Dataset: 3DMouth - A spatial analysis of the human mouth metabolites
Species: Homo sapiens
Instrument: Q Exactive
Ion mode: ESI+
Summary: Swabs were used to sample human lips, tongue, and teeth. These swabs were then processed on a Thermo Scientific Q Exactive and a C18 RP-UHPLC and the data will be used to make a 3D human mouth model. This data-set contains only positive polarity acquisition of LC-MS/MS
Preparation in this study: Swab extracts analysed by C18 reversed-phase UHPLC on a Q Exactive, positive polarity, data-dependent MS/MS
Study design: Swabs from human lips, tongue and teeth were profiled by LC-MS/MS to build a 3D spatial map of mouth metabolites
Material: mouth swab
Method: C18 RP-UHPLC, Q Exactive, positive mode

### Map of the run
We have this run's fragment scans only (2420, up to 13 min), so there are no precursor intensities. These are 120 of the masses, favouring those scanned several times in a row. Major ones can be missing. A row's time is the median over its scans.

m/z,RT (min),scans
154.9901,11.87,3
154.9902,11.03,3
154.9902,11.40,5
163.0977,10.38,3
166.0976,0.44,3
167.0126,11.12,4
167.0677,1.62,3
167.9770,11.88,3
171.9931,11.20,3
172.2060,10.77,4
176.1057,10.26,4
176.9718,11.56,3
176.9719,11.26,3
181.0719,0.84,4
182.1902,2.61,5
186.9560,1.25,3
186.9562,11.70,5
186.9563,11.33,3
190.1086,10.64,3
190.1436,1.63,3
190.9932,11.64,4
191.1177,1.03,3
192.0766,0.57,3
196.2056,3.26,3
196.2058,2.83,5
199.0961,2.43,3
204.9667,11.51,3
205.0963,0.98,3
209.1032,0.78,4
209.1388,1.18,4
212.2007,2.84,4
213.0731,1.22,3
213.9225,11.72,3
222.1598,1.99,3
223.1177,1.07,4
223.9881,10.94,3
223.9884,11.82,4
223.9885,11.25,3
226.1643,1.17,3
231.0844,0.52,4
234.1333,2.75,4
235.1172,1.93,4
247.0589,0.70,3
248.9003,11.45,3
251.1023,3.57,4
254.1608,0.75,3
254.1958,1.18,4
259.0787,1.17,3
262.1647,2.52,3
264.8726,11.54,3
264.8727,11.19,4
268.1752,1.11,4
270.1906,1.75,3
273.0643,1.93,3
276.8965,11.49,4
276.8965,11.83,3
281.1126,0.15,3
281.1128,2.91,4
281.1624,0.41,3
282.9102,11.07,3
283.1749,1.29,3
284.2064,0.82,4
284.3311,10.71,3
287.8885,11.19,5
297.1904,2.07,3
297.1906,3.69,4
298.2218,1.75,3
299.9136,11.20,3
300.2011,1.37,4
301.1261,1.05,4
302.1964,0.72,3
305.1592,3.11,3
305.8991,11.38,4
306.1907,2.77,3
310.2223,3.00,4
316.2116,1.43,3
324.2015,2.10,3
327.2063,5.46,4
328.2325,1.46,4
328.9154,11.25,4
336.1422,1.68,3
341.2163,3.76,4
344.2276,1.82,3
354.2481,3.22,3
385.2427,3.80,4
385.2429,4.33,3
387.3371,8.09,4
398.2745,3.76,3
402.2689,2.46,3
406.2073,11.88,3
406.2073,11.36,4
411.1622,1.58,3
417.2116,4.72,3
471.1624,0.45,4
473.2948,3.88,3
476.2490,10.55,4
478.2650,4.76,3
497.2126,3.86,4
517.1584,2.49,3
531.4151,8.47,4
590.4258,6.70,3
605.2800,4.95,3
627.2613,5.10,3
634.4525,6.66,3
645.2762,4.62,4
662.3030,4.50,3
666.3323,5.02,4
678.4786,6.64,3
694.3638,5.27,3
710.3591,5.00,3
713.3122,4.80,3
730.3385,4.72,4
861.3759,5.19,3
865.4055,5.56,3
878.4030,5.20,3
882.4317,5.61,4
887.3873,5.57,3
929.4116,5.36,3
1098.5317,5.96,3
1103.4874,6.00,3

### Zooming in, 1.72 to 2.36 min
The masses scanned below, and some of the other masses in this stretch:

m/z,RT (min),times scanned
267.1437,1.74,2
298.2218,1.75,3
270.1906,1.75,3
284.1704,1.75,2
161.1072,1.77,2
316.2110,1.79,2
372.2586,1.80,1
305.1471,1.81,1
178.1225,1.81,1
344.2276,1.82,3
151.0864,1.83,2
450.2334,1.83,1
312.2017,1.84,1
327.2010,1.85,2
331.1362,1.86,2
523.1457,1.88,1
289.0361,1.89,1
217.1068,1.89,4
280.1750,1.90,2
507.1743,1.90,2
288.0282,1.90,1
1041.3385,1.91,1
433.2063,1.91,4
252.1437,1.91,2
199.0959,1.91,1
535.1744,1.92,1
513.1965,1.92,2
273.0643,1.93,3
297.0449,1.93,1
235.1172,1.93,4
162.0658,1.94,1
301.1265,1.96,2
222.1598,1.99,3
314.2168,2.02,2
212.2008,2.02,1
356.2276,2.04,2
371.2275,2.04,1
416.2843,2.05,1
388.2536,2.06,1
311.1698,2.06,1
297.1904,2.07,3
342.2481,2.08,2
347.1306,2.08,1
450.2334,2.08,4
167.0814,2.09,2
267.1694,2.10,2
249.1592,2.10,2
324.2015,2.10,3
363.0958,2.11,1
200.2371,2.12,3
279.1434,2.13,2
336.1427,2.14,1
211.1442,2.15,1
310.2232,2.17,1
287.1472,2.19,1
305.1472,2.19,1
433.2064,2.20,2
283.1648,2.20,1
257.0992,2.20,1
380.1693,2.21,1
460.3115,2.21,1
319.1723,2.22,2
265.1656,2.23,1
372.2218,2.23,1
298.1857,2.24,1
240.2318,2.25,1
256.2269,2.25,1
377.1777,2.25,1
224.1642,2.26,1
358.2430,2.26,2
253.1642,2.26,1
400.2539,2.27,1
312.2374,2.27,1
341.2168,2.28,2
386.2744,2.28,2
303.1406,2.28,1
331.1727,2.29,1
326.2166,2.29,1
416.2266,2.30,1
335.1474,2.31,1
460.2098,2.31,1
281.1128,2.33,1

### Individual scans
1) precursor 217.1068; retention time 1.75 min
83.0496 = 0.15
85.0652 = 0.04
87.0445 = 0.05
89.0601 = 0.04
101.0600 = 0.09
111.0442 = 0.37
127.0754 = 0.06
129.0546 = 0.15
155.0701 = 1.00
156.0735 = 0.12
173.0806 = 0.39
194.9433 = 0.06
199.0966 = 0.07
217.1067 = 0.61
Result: Tentatively Lactone G (AA-DEG), O=C1CCCCC(=O)OCCOCCO1 (C10H16O5, [M+H]+). Estimated probability 0.63.
Peak assignments:
- 83.0496 C5H7O+
- 85.0652 C5H9O+
- 87.0445 C4H7O2+
- 89.0601 C4H9O2+
- 101.0600 C5H9O2+
- 111.0442 C6H7O2+
- 127.0754 C7H11O2+ (loss of C3H6O3)
- 129.0546 C6H9O3+ (loss of C4H8O2)
- 199.0966 C10H15O4+ (loss of H2O)
- 217.1067 C10H17O5+ precursor
Chance of each structure for C10H16O5 [M+H]+:
- Lactone G (AA-DEG), O=C1CCCCC(=O)OCCOCCO1, p=0.63
- not listed, p=0.37

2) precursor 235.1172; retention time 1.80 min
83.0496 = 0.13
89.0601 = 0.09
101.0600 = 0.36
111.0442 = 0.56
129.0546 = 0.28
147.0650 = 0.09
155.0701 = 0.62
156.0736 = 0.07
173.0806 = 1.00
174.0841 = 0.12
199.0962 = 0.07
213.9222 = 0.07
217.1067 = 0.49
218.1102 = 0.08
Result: Ion C10H19O6+, likely [M+H]+ of C10H18O6; structure open. This scan alone may not settle the call. Estimated probability 0.88.
Peak assignments:
- 83.0496 C5H7O+
- 89.0601 C4H9O2+
- 101.0600 C5H9O2+
- 111.0442 C6H7O2+
- 129.0546 C6H9O3+
- 147.0650 C6H11O4+ (loss of C4H8O2)
- 199.0962 C10H15O4+ (loss of 2 H2O)
- 217.1067 C10H17O5+ (loss of H2O)
Chance of each structure for C10H18O6 [M+H]+:
- 6-[2-(2-hydroxyethoxy)ethoxy]-6-oxohexanoic acid, O=C(O)CCCCC(=O)OCCOCCO, p=0.08
- bis(2-hydroxyethyl) hexanedioate, O=C(CCCCC(=O)OCCO)OCCO, p=0.05
- not listed, p=0.87

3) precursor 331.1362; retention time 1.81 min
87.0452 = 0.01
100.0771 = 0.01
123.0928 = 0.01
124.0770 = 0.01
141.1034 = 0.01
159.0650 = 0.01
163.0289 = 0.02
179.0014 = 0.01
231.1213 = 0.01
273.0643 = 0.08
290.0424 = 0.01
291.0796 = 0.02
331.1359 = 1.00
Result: Ion formula C13H24NaO8+; adduct and structure open. This ion alone may not settle the call.

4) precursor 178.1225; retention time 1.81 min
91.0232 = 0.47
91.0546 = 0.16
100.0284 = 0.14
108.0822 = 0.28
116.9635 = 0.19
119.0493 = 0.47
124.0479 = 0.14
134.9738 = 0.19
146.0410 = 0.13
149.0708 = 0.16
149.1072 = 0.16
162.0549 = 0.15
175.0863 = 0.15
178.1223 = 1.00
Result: Ion formula C11H16NO+; adduct and structure open.

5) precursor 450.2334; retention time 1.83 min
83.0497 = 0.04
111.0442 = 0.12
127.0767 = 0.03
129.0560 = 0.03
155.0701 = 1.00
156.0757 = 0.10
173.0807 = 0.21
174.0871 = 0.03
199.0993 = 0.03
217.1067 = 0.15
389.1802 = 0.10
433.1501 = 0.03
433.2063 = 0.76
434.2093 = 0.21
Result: [M+NH4]+ of C20H32O10, probably 1,4,7,14,17,20-hexaoxacyclohexacosane-8,13,21,26-tetrone, O=C1CCCCC(=O)OCCOCCOC(=O)CCCCC(=O)OCCOCCO1. Estimated probability 0.74. Class: Carboxylic acids and derivatives.
Peak assignments:
- 83.0497 C5H7O+
- 111.0442 C6H7O2+
- 217.1067 C10H17O5+
- 389.1802 C18H29O9+ (loss of C2H7NO)
- 433.2063 C20H33O10+ (loss of NH3)
Chance of each structure for C20H32O10 [M+NH4]+:
- 1,4,7,14,17,20-hexaoxacyclohexacosane-8,13,21,26-tetrone, O=C1CCCCC(=O)OCCOCCOC(=O)CCCCC(=O)OCCOCCO1, p=0.74
- not listed, p=0.26

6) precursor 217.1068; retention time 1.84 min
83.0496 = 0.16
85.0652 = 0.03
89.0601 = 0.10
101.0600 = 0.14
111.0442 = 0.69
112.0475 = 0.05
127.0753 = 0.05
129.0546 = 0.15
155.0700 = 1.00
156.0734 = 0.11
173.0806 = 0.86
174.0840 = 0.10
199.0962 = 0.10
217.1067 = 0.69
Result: Tentatively Lactone G (AA-DEG), O=C1CCCCC(=O)OCCOCCO1 or a related isomer (C10H16O5, [M+H]+). Estimated probability 0.64.
Peak assignments:
- 83.0496 C5H7O+
- 89.0601 C4H9O2+
- 101.0600 C5H9O2+
- 111.0442 C6H7O2+
- 127.0753 C7H11O2+ (loss of C3H6O3)
- 129.0546 C6H9O3+ (loss of C4H8O2)
- 199.0962 C10H15O4+ (loss of H2O)
- 217.1067 C10H17O5+ precursor
Chance of each structure:
- Lactone G (AA-DEG), O=C1CCCCC(=O)OCCOCCO1 as [M+H]+, p=0.49
- bis(2-hydroxyethyl) hexanedioate, O=C(CCCCC(=O)OCCO)OCCO as [M+H-H2O]+, p=0.07
- 6-[2-(2-hydroxyethoxy)ethoxy]-6-oxohexanoic acid, O=C(O)CCCCC(=O)OCCOCCO as [M+H-H2O]+, p=0.06
- not listed, p=0.38

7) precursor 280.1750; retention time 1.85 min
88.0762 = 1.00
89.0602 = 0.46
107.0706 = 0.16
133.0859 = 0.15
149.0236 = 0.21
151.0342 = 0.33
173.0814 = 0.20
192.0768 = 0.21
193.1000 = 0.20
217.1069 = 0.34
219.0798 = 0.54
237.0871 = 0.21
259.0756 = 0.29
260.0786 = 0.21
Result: Best ion formula, uncertain: C12H26NO6+. This scan alone may not settle the call.

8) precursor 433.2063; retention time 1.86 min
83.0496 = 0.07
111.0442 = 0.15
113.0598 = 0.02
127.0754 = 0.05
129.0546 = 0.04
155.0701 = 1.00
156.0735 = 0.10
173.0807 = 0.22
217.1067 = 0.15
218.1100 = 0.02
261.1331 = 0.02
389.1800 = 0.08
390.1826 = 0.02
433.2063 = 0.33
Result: Tentatively 1,4,7,14,17,20-hexaoxacyclohexacosane-8,13,21,26-tetrone, O=C1CCCCC(=O)OCCOCCOC(=O)CCCCC(=O)OCCOCCO1 (C20H32O10, [M+H]+). Estimated probability 0.67. Class: Carboxylic acids and derivatives.
Peak assignments:
- 83.0496 C5H7O+
- 111.0442 C6H7O2+
- 127.0754 C7H11O2+
- 129.0546 C6H9O3+
- 217.1067 C10H17O5+
- 389.1800 C18H29O9+ (loss of C2H4O)
- 433.2063 C20H33O10+ precursor
Chance of each structure for C20H32O10 [M+H]+:
- 1,4,7,14,17,20-hexaoxacyclohexacosane-8,13,21,26-tetrone, O=C1CCCCC(=O)OCCOCCOC(=O)CCCCC(=O)OCCOCCO1, p=0.67
- not listed, p=0.33

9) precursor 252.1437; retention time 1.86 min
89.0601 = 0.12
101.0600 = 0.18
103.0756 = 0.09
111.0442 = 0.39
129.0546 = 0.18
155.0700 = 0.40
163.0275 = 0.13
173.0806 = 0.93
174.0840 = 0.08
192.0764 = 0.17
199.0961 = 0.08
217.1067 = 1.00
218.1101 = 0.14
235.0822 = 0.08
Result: Comes out with scan 2, and together they fit one molecule, C10H18O6, as [M+H]+ there and [M+NH4]+ here. Tentatively 6-[2-(2-hydroxyethoxy)ethoxy]-6-oxohexanoic acid, O=C(O)CCCCC(=O)OCCOCCO or a related isomer (C10H18O6, [M+NH4]+). Estimated probability 0.52.
Peak assignments:
- 89.0601 C4H9O2+
- 101.0600 C5H9O2+
- 103.0756 C5H11O2+
- 111.0442 C6H7O2+
- 129.0546 C6H9O3+
- 199.0961 C10H15O4+ (loss of 2 H2O + NH3)
- 217.1067 C10H17O5+ (loss of H2O + NH3)
Chance of each structure for C10H18O6 [M+NH4]+:
- 6-[2-(2-hydroxyethoxy)ethoxy]-6-oxohexanoic acid, O=C(O)CCCCC(=O)OCCOCCO, p=0.41
- bis(2-hydroxyethyl) hexanedioate, O=C(CCCCC(=O)OCCO)OCCO, p=0.22
- bis(2-hydroxyethyl) 3-methylpentanedioate, CC(CC(=O)OCCO)CC(=O)OCCO, p=0.04
- not listed, p=0.33

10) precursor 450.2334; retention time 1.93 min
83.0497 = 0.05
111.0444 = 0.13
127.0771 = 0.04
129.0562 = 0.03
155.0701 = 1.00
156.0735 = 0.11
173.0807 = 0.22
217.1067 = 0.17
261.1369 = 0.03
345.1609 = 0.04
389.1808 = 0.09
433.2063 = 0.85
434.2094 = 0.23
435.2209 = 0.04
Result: [M+NH4]+ of C20H32O10, probably 1,4,7,14,17,20-hexaoxacyclohexacosane-8,13,21,26-tetrone, O=C1CCCCC(=O)OCCOCCOC(=O)CCCCC(=O)OCCOCCO1. Estimated probability 0.74. Class: Carboxylic acids and derivatives.
Peak assignments:
- 83.0497 C5H7O+
- 111.0444 C6H7O2+
- 217.1067 C10H17O5+
- 389.1808 C18H29O9+ (loss of C2H7NO)
- 433.2063 C20H33O10+ (loss of NH3)
Chance of each structure for C20H32O10 [M+NH4]+:
- 1,4,7,14,17,20-hexaoxacyclohexacosane-8,13,21,26-tetrone, O=C1CCCCC(=O)OCCOCCOC(=O)CCCCC(=O)OCCOCCO1, p=0.74
- not listed, p=0.26

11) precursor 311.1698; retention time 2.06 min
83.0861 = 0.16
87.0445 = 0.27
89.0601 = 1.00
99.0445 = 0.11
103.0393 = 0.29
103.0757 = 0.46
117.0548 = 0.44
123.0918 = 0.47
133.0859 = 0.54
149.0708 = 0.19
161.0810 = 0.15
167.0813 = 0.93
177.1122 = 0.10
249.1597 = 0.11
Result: Best ion formula, uncertain: C13H27O8+. Estimated probability 0.69.
Peak assignments:
- 83.0861 C6H11+
- 87.0445 C4H7O2+
- 89.0601 C4H9O2+
- 99.0445 C5H7O2+
- 103.0393 C4H7O3+
- 103.0757 C5H11O2+
- 117.0548 C5H9O3+
- 161.0810 C7H13O4+
- 177.1122 C8H17O4+

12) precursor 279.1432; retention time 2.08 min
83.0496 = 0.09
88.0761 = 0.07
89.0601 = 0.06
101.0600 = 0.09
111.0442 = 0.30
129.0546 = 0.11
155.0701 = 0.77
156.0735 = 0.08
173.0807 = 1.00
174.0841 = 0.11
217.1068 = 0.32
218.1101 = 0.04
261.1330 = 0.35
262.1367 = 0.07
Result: Tentatively O=C(CCCCC(=O)OCCOCCO)OCCO or a related isomer (C12H22O7, [M+H]+). Estimated probability 0.52. Class: Fatty Acyls.
Peak assignments:
- 83.0496 C5H7O+
- 89.0601 C4H9O2+
- 101.0600 C5H9O2+
- 111.0442 C6H7O2+
- 129.0546 C6H9O3+
- 217.1068 C10H17O5+ (loss of C2H6O2)
- 261.1330 C12H21O6+ (loss of H2O)
Chance of each structure for C12H22O7 [M+H]+:
- O=C(CCCCC(=O)OCCOCCO)OCCO, p=0.27
- 6-[2-[2-(2-hydroxyethoxy)ethoxy]ethoxy]-6-oxohexanoic acid, O=C(O)CCCCC(=O)OCCOCCOCCO, p=0.03
- not listed, p=0.70

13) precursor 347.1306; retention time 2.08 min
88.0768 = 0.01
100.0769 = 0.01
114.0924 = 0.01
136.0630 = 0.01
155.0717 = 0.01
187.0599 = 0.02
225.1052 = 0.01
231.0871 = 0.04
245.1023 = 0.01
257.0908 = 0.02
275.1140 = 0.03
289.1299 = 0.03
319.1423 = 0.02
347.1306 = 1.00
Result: Best ion formula, uncertain: C13H24NaO9+. This ion alone may not settle the call. Estimated probability 0.84.

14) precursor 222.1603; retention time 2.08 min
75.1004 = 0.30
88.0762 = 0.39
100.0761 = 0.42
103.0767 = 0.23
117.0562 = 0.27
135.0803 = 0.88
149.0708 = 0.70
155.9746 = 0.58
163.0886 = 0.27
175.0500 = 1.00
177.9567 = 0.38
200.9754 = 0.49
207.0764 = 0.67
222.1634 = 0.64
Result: Ion C12H20N3O+, likely [M+H]+ of C12H19N3O; structure open. Some main peaks are unassigned, so the spectrum may be mixed.

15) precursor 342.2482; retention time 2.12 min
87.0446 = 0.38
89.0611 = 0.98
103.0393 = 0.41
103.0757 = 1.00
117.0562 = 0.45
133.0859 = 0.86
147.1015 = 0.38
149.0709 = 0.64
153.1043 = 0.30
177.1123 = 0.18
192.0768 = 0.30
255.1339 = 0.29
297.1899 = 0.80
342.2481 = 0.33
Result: Ion C15H36NO7+, likely [M+NH4]+ of C15H32O7; structure open. This scan alone may not settle the call. Estimated probability 0.75.
Peak assignments:
- 87.0446 C4H7O2+
- 89.0611 C4H9O2+
- 103.0393 C4H7O3+
- 103.0757 C5H11O2+
- 117.0562 C5H9O3+
- 147.1015 C7H15O3+
- 177.1123 C8H17O4+
- 297.1899 C13H29O7+ (loss of C2H7N)
- 342.2481 C15H36NO7+ precursor

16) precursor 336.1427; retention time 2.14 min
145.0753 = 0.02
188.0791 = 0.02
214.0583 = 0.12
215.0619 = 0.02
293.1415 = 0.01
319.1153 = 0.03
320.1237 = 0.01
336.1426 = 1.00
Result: Ion C16H19N5NaO2+, likely [M+Na]+ of C16H19N5O2; structure open. Estimated probability 0.82.
Peak assignments:
- 188.0791 C8H11N3NaO+
- 214.0583 C9H9N3NaO2+
- 293.1415 C15H18N4NaO+ (loss of HNCO)
- 319.1153 C16H16N4NaO2+ (loss of NH3)
- 336.1426 C16H19N5NaO2+ precursor

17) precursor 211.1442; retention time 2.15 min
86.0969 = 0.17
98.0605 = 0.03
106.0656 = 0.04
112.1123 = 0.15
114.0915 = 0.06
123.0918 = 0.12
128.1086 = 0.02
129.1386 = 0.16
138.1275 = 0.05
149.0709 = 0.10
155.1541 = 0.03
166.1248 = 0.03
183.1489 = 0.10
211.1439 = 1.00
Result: Ion C11H19N2O2+, likely [M+H]+ of C11H18N2O2; structure open. Estimated probability 0.74.
Peak assignments:
- 86.0969 C5H12N+
- 98.0605 C5H8NO+
- 106.0656 C7H8N+
- 112.1123 C7H14N+ (loss of C4H5NO2)
- 114.0915 C6H12NO+ (loss of C5H7NO)
- 123.0918 C7H11N2+ (loss of C4H8O2)
- 128.1086 C7H14NO+ (loss of C4H5NO)
- 129.1386 C7H17N2+ (loss of C4H2O2)
- 138.1275 C9H16N+ (loss of C2H3NO2)
- 149.0709 C8H9N2O+
- 155.1541 C9H19N2+ (loss of C2O2)
- 166.1248 C10H16NO+ (loss of CH3NO)
- 183.1489 C10H19N2O+ (loss of CO)
- 211.1439 C11H19N2O2+ precursor
Chance of each structure for C11H18N2O2 [M+H]+:
- Cyclo(proline-leucine), CC(C)CC1NC(=O)C2CCCN2C1=O, p=0.15
- not listed, p=0.85

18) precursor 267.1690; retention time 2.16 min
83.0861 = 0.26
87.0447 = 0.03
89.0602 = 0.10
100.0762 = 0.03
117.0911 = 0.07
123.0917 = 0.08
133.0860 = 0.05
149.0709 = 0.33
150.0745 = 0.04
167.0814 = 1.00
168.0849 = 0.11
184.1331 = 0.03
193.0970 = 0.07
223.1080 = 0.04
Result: Best ion formula, uncertain: C14H23N2O3+. Estimated probability 0.86.
Peak assignments:
- 83.0861 C6H11+
- 117.0911 C6H13O2+
- 123.0917 C7H11N2+
- 149.0709 C8H9N2O+
- 167.0814 C8H11N2O2+
- 193.0970 C10H13N2O2+ (loss of C4H10O)
- 223.1080 C11H15N2O3+ (loss of C3H8)

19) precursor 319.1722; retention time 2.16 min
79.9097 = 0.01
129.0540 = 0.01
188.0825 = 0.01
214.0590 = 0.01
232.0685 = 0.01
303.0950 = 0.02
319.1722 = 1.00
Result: Best ion formula, uncertain: C13H28NaO7+. This ion alone may not settle the call.

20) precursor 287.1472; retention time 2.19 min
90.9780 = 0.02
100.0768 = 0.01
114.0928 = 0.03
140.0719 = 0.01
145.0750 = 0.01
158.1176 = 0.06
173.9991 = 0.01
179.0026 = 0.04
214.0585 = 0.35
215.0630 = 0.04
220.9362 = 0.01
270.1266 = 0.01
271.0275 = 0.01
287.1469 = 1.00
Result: Best ion formula, uncertain: C13H20N4NaO2+. This ion alone may not settle the call. Estimated probability 0.73.
Peak assignments:
- 90.9780 C3NaO2+
- 114.0928 C6H12NO+
- 140.0719 C7H10NO2+
- 158.1176 C8H16NO2+
- 214.0585 C9H9N3NaO2+ (loss of C4H11N)
- 287.1469 C13H20N4NaO2+ precursor

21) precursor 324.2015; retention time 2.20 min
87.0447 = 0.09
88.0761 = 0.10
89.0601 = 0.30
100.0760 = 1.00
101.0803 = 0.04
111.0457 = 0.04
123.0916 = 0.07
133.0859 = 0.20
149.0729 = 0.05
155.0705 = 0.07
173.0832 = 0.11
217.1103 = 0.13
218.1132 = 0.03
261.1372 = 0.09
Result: Best ion formula, uncertain: C14H30NO7+. This scan alone may not settle the call. Estimated probability 0.88.
Peak assignments:
- 87.0447 C4H7O2+
- 89.0601 C4H9O2+

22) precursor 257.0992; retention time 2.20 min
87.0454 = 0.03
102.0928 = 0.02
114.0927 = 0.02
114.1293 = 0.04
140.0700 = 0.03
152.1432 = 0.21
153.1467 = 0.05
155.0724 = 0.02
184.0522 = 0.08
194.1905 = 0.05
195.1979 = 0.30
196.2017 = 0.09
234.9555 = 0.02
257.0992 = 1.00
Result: Best ion formula, uncertain: C10H18NaO6+. This ion alone may not settle the call.

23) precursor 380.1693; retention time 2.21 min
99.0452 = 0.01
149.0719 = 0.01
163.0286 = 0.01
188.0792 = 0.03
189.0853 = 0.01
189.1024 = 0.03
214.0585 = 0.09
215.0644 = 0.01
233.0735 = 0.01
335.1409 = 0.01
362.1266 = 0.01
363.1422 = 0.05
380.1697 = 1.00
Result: Ion C18H23N5NaO3+, likely [M+Na]+ of C18H23N5O3; structure open. This ion alone may not settle the call. Estimated probability 0.74.
Peak assignments:
- 99.0452 C5H7O2+
- 149.0719 C8H9N2O+
- 214.0585 C9H9N3NaO2+
- 233.0735 C15H9N2O+
- 363.1422 C18H20N4NaO3+ (loss of NH3)
- 380.1697 C18H23N5NaO3+ precursor

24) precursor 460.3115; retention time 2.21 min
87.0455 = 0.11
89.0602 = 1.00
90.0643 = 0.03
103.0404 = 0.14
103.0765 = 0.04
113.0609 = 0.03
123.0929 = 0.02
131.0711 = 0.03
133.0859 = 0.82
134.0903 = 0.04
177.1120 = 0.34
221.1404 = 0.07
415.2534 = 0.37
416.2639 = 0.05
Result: Tentatively PEG-10EO, CCOCCOCCOCCOCCOCCOCCOCCOCCOCCO (C20H42O10, [M+NH4]+). Estimated probability 0.54. Class: Organooxygen compounds.
Peak assignments:
- 87.0455 C4H7O2+
- 89.0602 C4H9O2+
- 103.0404 C4H7O3+
- 103.0765 C5H11O2+
- 177.1120 C8H17O4+
- 221.1404 C10H21O5+
- 415.2534 C18H39O10+ (loss of C2H7N)
Chance of each structure for C20H42O10 [M+NH4]+:
- PEG-10EO, CCOCCOCCOCCOCCOCCOCCOCCOCCOCCO, p=0.54
- not listed, p=0.46

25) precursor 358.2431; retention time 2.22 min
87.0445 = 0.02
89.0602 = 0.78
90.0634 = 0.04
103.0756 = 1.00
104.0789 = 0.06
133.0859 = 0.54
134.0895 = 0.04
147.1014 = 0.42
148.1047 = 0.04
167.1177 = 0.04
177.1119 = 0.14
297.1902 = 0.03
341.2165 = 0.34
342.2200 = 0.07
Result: [M+NH4]+ of C15H32O8, probably COCCOCCOCCOCCOCCOCCOCCO. Estimated probability 0.76. Class: Organooxygen compounds.
Peak assignments:
- 89.0602 C4H9O2+
- 103.0756 C5H11O2+
- 147.1014 C7H15O3+
- 177.1119 C8H17O4+
- 341.2165 C15H33O8+ (loss of NH3)
Chance of each structure for C15H32O8 [M+NH4]+:
- COCCOCCOCCOCCOCCOCCOCCO, p=0.76
- not listed, p=0.24

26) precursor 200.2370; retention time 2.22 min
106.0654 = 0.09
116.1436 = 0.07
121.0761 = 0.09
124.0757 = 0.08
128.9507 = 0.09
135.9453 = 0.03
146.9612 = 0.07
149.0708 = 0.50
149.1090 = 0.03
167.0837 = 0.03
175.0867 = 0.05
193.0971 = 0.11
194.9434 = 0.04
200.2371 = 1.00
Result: Best ion formula, uncertain: C13H30N+. This scan alone may not settle the call.

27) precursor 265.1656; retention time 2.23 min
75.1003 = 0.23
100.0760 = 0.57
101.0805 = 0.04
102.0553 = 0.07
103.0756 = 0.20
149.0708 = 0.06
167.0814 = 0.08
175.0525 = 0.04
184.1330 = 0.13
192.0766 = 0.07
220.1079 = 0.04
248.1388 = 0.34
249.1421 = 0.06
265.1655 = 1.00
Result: Ion C13H21N4O2+, likely [M+H]+ of C13H20N4O2; structure open. Estimated probability 0.72. Class: Benzene and substituted derivatives.
Peak assignments:
- 100.0760 C5H10NO+
- 102.0553 C4H8NO2+
- 103.0756 C5H11O2+
- 149.0708 C8H9N2O+
- 167.0814 C8H11N2O2+ (loss of C5H10N2)
- 184.1330 C10H18NO2+ (loss of C3H3N3)
- 192.0766 C9H10N3O2+ (loss of C4H11N)
- 220.1079 C11H14N3O2+ (loss of C2H7N)
- 248.1388 C13H18N3O2+ (loss of NH3)
- 265.1655 C13H21N4O2+ precursor

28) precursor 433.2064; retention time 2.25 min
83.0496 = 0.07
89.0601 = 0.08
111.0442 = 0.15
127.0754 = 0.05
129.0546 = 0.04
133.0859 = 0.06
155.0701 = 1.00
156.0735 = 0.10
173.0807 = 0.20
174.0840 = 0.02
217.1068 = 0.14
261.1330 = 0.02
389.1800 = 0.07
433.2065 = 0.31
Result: Tentatively 1,4,7,14,17,20-hexaoxacyclohexacosane-8,13,21,26-tetrone, O=C1CCCCC(=O)OCCOCCOC(=O)CCCCC(=O)OCCOCCO1 (C20H32O10, [M+H]+). Estimated probability 0.67. Class: Carboxylic acids and derivatives.
Peak assignments:
- 83.0496 C5H7O+
- 89.0601 C4H9O2+
- 111.0442 C6H7O2+
- 127.0754 C7H11O2+
- 129.0546 C6H9O3+
- 217.1068 C10H17O5+
- 389.1800 C18H29O9+ (loss of C2H4O)
- 433.2065 C20H33O10+ precursor
Chance of each structure for C20H32O10 [M+H]+:
- 1,4,7,14,17,20-hexaoxacyclohexacosane-8,13,21,26-tetrone, O=C1CCCCC(=O)OCCOCCOC(=O)CCCCC(=O)OCCOCCO1, p=0.67
- not listed, p=0.33

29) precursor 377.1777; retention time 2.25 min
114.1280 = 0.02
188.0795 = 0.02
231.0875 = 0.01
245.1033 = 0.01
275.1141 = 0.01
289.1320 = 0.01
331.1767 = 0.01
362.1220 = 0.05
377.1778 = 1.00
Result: Ion formula C15H30NaO9+; adduct and structure open. This ion alone may not settle the call.

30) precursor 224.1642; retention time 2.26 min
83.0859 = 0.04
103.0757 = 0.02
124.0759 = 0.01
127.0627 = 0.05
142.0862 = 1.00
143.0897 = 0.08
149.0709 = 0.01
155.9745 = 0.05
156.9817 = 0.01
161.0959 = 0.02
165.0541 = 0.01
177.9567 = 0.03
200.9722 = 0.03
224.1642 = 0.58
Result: Ion C13H22NO2+, likely [M+H]+ of C13H21NO2; structure open. Estimated probability 0.85.
Peak assignments:
- 142.0862 C7H12NO2+ (loss of C6H10)
- 224.1642 C13H22NO2+ precursor

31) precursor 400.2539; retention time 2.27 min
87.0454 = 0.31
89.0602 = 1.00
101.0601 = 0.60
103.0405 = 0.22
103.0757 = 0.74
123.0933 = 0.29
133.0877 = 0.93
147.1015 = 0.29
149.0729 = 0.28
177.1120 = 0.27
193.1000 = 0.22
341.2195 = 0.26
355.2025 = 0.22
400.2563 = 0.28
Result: Best ion formula, uncertain: C17H38NO9+. This scan alone may not settle the call. Estimated probability 0.78.
Peak assignments:
- 87.0454 C4H7O2+
- 89.0602 C4H9O2+
- 101.0601 C5H9O2+
- 103.0405 C4H7O3+
- 103.0757 C5H11O2+
- 147.1015 C7H15O3+
- 177.1120 C8H17O4+
- 193.1000 C15H13+
- 341.2195 C15H33O8+ (loss of C2H5NO)
- 400.2563 C17H38NO9+ precursor

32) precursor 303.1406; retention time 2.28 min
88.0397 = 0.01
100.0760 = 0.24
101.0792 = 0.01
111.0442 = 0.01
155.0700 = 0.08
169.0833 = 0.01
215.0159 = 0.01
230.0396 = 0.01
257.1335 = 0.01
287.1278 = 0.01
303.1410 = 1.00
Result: Ion formula C12H24NaO7+; adduct and structure open. This ion alone may not settle the call.

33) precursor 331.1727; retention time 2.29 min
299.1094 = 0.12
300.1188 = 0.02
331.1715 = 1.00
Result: Ion formula C14H28NaO7+; adduct and structure open. This ion alone may not settle the call.

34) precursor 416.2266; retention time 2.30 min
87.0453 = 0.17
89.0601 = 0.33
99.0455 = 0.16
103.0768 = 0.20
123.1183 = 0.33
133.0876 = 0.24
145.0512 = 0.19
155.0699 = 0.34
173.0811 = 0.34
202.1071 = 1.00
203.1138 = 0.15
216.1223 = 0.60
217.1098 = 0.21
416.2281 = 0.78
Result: Ion C20H34NO8+, likely [M+H]+ of C20H33NO8; structure open. This scan alone may not settle the call. Estimated probability 0.82.
Peak assignments:
- 87.0453 C4H7O2+
- 89.0601 C4H9O2+
- 99.0455 C5H7O2+
- 103.0768 C5H11O2+
- 123.1183 C9H15+
- 145.0512 C6H9O4+
- 202.1071 C9H16NO4+
- 216.1223 C10H18NO4+
- 416.2281 C20H34NO8+ precursor

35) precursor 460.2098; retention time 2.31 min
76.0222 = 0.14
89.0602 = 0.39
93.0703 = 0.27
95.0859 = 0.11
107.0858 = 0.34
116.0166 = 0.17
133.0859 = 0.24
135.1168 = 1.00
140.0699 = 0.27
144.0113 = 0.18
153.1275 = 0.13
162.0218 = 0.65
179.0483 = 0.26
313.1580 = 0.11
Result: Ion C20H34N3O7S+, likely [M+H]+ of C20H33N3O7S; structure open. Estimated probability 0.75. Class: Carboxylic acids and derivatives.
Peak assignments:
- 76.0222 C2H6NS+
- 89.0602 C4H9O2+
- 93.0703 C7H9+
- 95.0859 C7H11+
- 107.0858 C8H11+
- 116.0166 C4H6NOS+
- 135.1168 C10H15+
- 140.0699 C7H10NO2+
- 144.0113 C5H6NO2S+
- 153.1275 C10H17O+
- 162.0218 C5H8NO3S+

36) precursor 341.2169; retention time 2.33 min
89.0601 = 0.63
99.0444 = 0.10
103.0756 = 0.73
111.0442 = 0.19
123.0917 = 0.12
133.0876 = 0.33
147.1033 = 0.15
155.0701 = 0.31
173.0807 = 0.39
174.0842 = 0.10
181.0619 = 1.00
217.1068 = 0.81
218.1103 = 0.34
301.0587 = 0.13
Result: Appears at about the same time as scan 25, and the two masses fit one molecule, C15H32O8, as [M+NH4]+ there and [M+H]+ here. That would make the ion C15H33O8+.
Peak assignments:
- 89.0601 C4H9O2+
- 99.0444 C5H7O2+
- 103.0756 C5H11O2+
- 111.0442 C6H7O2+
- 147.1033 C7H15O3+

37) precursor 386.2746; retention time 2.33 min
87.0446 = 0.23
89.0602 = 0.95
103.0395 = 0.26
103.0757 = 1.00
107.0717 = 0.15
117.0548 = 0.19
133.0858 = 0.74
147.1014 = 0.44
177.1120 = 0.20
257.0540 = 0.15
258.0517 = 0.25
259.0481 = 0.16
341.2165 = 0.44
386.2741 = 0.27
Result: Best ion formula, uncertain: C17H40NO8+. Estimated probability 0.59.
Peak assignments:
- 87.0446 C4H7O2+
- 89.0602 C4H9O2+
- 103.0395 C4H7O3+
- 103.0757 C5H11O2+
- 107.0717 C4H11O3+
- 117.0548 C5H9O3+
- 147.1014 C7H15O3+
- 177.1120 C8H17O4+
- 341.2165 C15H33O8+ (loss of C2H7N)
- 386.2741 C17H40NO8+ precursor

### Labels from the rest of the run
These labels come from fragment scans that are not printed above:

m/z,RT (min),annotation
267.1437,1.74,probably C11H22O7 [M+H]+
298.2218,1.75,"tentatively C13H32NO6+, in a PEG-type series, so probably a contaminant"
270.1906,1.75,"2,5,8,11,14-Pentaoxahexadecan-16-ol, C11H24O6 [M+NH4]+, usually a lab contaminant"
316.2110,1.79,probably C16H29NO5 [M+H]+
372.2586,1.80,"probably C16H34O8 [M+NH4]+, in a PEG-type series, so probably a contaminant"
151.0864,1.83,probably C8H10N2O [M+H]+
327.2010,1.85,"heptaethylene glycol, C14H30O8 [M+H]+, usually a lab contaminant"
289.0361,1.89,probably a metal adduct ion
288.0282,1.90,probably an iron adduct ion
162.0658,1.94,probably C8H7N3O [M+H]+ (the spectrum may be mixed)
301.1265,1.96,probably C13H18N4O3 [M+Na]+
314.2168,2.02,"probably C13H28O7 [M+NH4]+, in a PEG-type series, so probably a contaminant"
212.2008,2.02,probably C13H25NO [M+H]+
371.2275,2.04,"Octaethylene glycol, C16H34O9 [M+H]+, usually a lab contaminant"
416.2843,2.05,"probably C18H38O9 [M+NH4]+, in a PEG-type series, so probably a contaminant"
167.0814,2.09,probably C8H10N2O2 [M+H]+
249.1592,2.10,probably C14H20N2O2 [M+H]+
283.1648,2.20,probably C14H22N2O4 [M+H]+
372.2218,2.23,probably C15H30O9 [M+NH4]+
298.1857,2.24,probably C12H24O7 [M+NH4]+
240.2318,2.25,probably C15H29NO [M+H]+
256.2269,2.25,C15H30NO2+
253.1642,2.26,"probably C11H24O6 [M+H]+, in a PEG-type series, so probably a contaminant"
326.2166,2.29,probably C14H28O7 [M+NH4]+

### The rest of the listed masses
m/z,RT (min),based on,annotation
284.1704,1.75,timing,probably [M+NH4]+ of the molecule that gives 267.1437 (C11H22O7)
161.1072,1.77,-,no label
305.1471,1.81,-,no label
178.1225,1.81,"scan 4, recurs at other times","probably C11H16NO+ (perhaps background, or a peak's tail)"
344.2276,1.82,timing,"probably [M+NH4]+ of the molecule that gives 327.2010 (heptaethylene glycol), usually a lab contaminant"
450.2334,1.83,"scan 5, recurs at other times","likely 1,4,7,14,17,20-hexaoxacyclohexacosane-8,13,21,26-tetrone, C20H32O10 [M+NH4]+, usually a lab contaminant (perhaps background, or a peak's tail)"
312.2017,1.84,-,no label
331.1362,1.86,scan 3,probably C13H24NaO8+
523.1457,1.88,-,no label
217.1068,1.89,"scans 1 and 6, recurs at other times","tentatively Lactone G (AA-DEG), C10H16O5 [M+H]+, usually a lab contaminant (perhaps background, or a peak's tail)"
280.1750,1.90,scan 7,tentatively C12H26NO6+
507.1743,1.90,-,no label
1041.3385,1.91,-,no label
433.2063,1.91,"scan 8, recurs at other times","tentatively 1,4,7,14,17,20-hexaoxacyclohexacosane-8,13,21,26-tetrone, C20H32O10 [M+H]+, usually a lab contaminant (perhaps background, or a peak's tail)"
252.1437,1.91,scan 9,"tentatively 6-[2-(2-hydroxyethoxy)ethoxy]-6-oxohexanoic acid or an isomer, C10H18O6 [M+NH4]+, usually a lab contaminant"
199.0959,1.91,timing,"probably [M+H-2H2O]+ of the molecule that gives 252.1437 (C10H18O6), usually a lab contaminant"
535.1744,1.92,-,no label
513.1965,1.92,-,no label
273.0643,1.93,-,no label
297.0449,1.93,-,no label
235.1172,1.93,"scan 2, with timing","probably [M+H]+ of the molecule that gives 252.1437 (C10H18O6), usually a lab contaminant"
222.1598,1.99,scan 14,probably C12H19N3O [M+H]+ (the spectrum may be mixed)
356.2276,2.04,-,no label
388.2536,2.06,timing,"probably [M+NH4]+ of the molecule that gives 371.2275 (Octaethylene glycol), usually a lab contaminant"
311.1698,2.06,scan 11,tentatively C13H27O8+
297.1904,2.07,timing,"probably [M+H]+ of the molecule that gives 314.2168 (C13H28O7), in a PEG-type series, so probably a contaminant"
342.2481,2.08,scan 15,"probably C15H32O7 [M+NH4]+, in a PEG-type series, so probably a contaminant"
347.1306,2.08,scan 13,tentatively C13H24NaO9+
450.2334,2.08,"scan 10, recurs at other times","likely 1,4,7,14,17,20-hexaoxacyclohexacosane-8,13,21,26-tetrone, C20H32O10 [M+NH4]+, usually a lab contaminant (perhaps background, or a peak's tail)"
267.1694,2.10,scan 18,tentatively C14H23N2O3+
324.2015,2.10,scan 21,tentatively C14H30NO7+
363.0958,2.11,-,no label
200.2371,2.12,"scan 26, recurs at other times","tentatively C13H30N+ (perhaps background, or a peak's tail)"
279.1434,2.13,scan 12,"tentatively O=C(CCCCC(=O)OCCOCCO)OCCO or an isomer, C12H22O7 [M+H]+, usually a lab contaminant"
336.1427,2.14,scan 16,probably C16H19N5O2 [M+Na]+
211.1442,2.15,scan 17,probably C11H18N2O2 [M+H]+
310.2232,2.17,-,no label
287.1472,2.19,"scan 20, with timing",probably [M+Na]+ of the molecule that gives 265.1656 (C13H20N4O2)
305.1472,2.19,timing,probably [M+Na]+ of the molecule that gives 283.1648 (C14H22N2O4)
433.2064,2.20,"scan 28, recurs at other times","tentatively 1,4,7,14,17,20-hexaoxacyclohexacosane-8,13,21,26-tetrone, C20H32O10 [M+H]+, usually a lab contaminant (perhaps background, or a peak's tail)"
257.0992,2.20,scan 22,tentatively C10H18NaO6+
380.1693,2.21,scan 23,probably C18H23N5O3 [M+Na]+
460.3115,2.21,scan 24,"tentatively PEG-10EO, C20H42O10 [M+NH4]+, usually a lab contaminant"
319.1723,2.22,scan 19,tentatively C13H28NaO7+
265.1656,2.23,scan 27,probably C13H20N4O2 [M+H]+
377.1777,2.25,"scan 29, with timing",probably [M+Na]+ of the molecule that gives 372.2218 (C15H30O9)
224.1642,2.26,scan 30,probably C13H21NO2 [M+H]+
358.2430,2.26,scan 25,"likely COCCOCCOCCOCCOCCOCCOCCO, C15H32O8 [M+NH4]+, usually a lab contaminant"
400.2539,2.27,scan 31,tentatively C17H38NO9+
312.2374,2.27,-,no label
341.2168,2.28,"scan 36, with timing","probably [M+H]+ of the molecule that gives 358.2430 (likely COCCOCCOCCOCCOCCOCCOCCO), usually a lab contaminant"
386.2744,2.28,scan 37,"tentatively C17H40NO8+, in a PEG-type series, so probably a contaminant"
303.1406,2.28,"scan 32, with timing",probably [M+Na]+ of the molecule that gives 298.1857 (C12H24O7)
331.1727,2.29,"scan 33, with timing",probably [M+Na]+ of the molecule that gives 326.2166 (C14H28O7)
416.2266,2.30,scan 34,probably C20H33NO8 [M+H]+
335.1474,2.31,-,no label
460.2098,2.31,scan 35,probably C20H33N3O7S [M+H]+
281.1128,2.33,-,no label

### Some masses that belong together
- At 1.74 min, 2 masses probably come from one molecule, C11H22O7: 267.1437 [M+H]+ and 284.1704 [M+NH4]+.
- At 1.85 min, 2 masses probably come from one molecule, heptaethylene glycol (C14H30O8), usually a lab contaminant: 327.2010 [M+H]+ and 344.2276 [M+NH4]+.
- At 1.91 min, 3 masses probably come from one molecule, tentatively 6-[2-(2-hydroxyethoxy)ethoxy]-6-oxohexanoic acid or an isomer (C10H18O6), usually a lab contaminant: 252.1437 [M+NH4]+, 235.1172 [M+H]+ and 199.0959 [M+H-2H2O]+.
- At 2.02 min, 2 masses probably come from one molecule, C13H28O7, in a PEG-type series, so probably a contaminant: 314.2168 [M+NH4]+ and 297.1904 [M+H]+.
- At 2.04 min, 2 masses probably come from one molecule, Octaethylene glycol (C16H34O9), usually a lab contaminant: 371.2275 [M+H]+ and 388.2536 [M+NH4]+.
- At 2.20 min, 2 masses probably come from one molecule, C14H22N2O4: 283.1648 [M+H]+ and 305.1472 [M+Na]+.
- At 2.23 min, 2 masses probably come from one molecule, C13H20N4O2: 265.1656 [M+H]+ and 287.1472 [M+Na]+.
- At 2.23 min, 2 masses probably come from one molecule, C15H30O9: 372.2218 [M+NH4]+ and 377.1777 [M+Na]+.
- At 2.24 min, 2 masses probably come from one molecule, C12H24O7: 298.1857 [M+NH4]+ and 303.1406 [M+Na]+.
- At 2.26 min, 2 masses probably come from one molecule, likely COCCOCCOCCOCCOCCOCCOCCO (C15H32O8), usually a lab contaminant: 358.2430 [M+NH4]+ and 341.2168 [M+H]+.
- At 2.29 min, 2 masses probably come from one molecule, C14H28O7: 326.2166 [M+NH4]+ and 331.1727 [M+Na]+.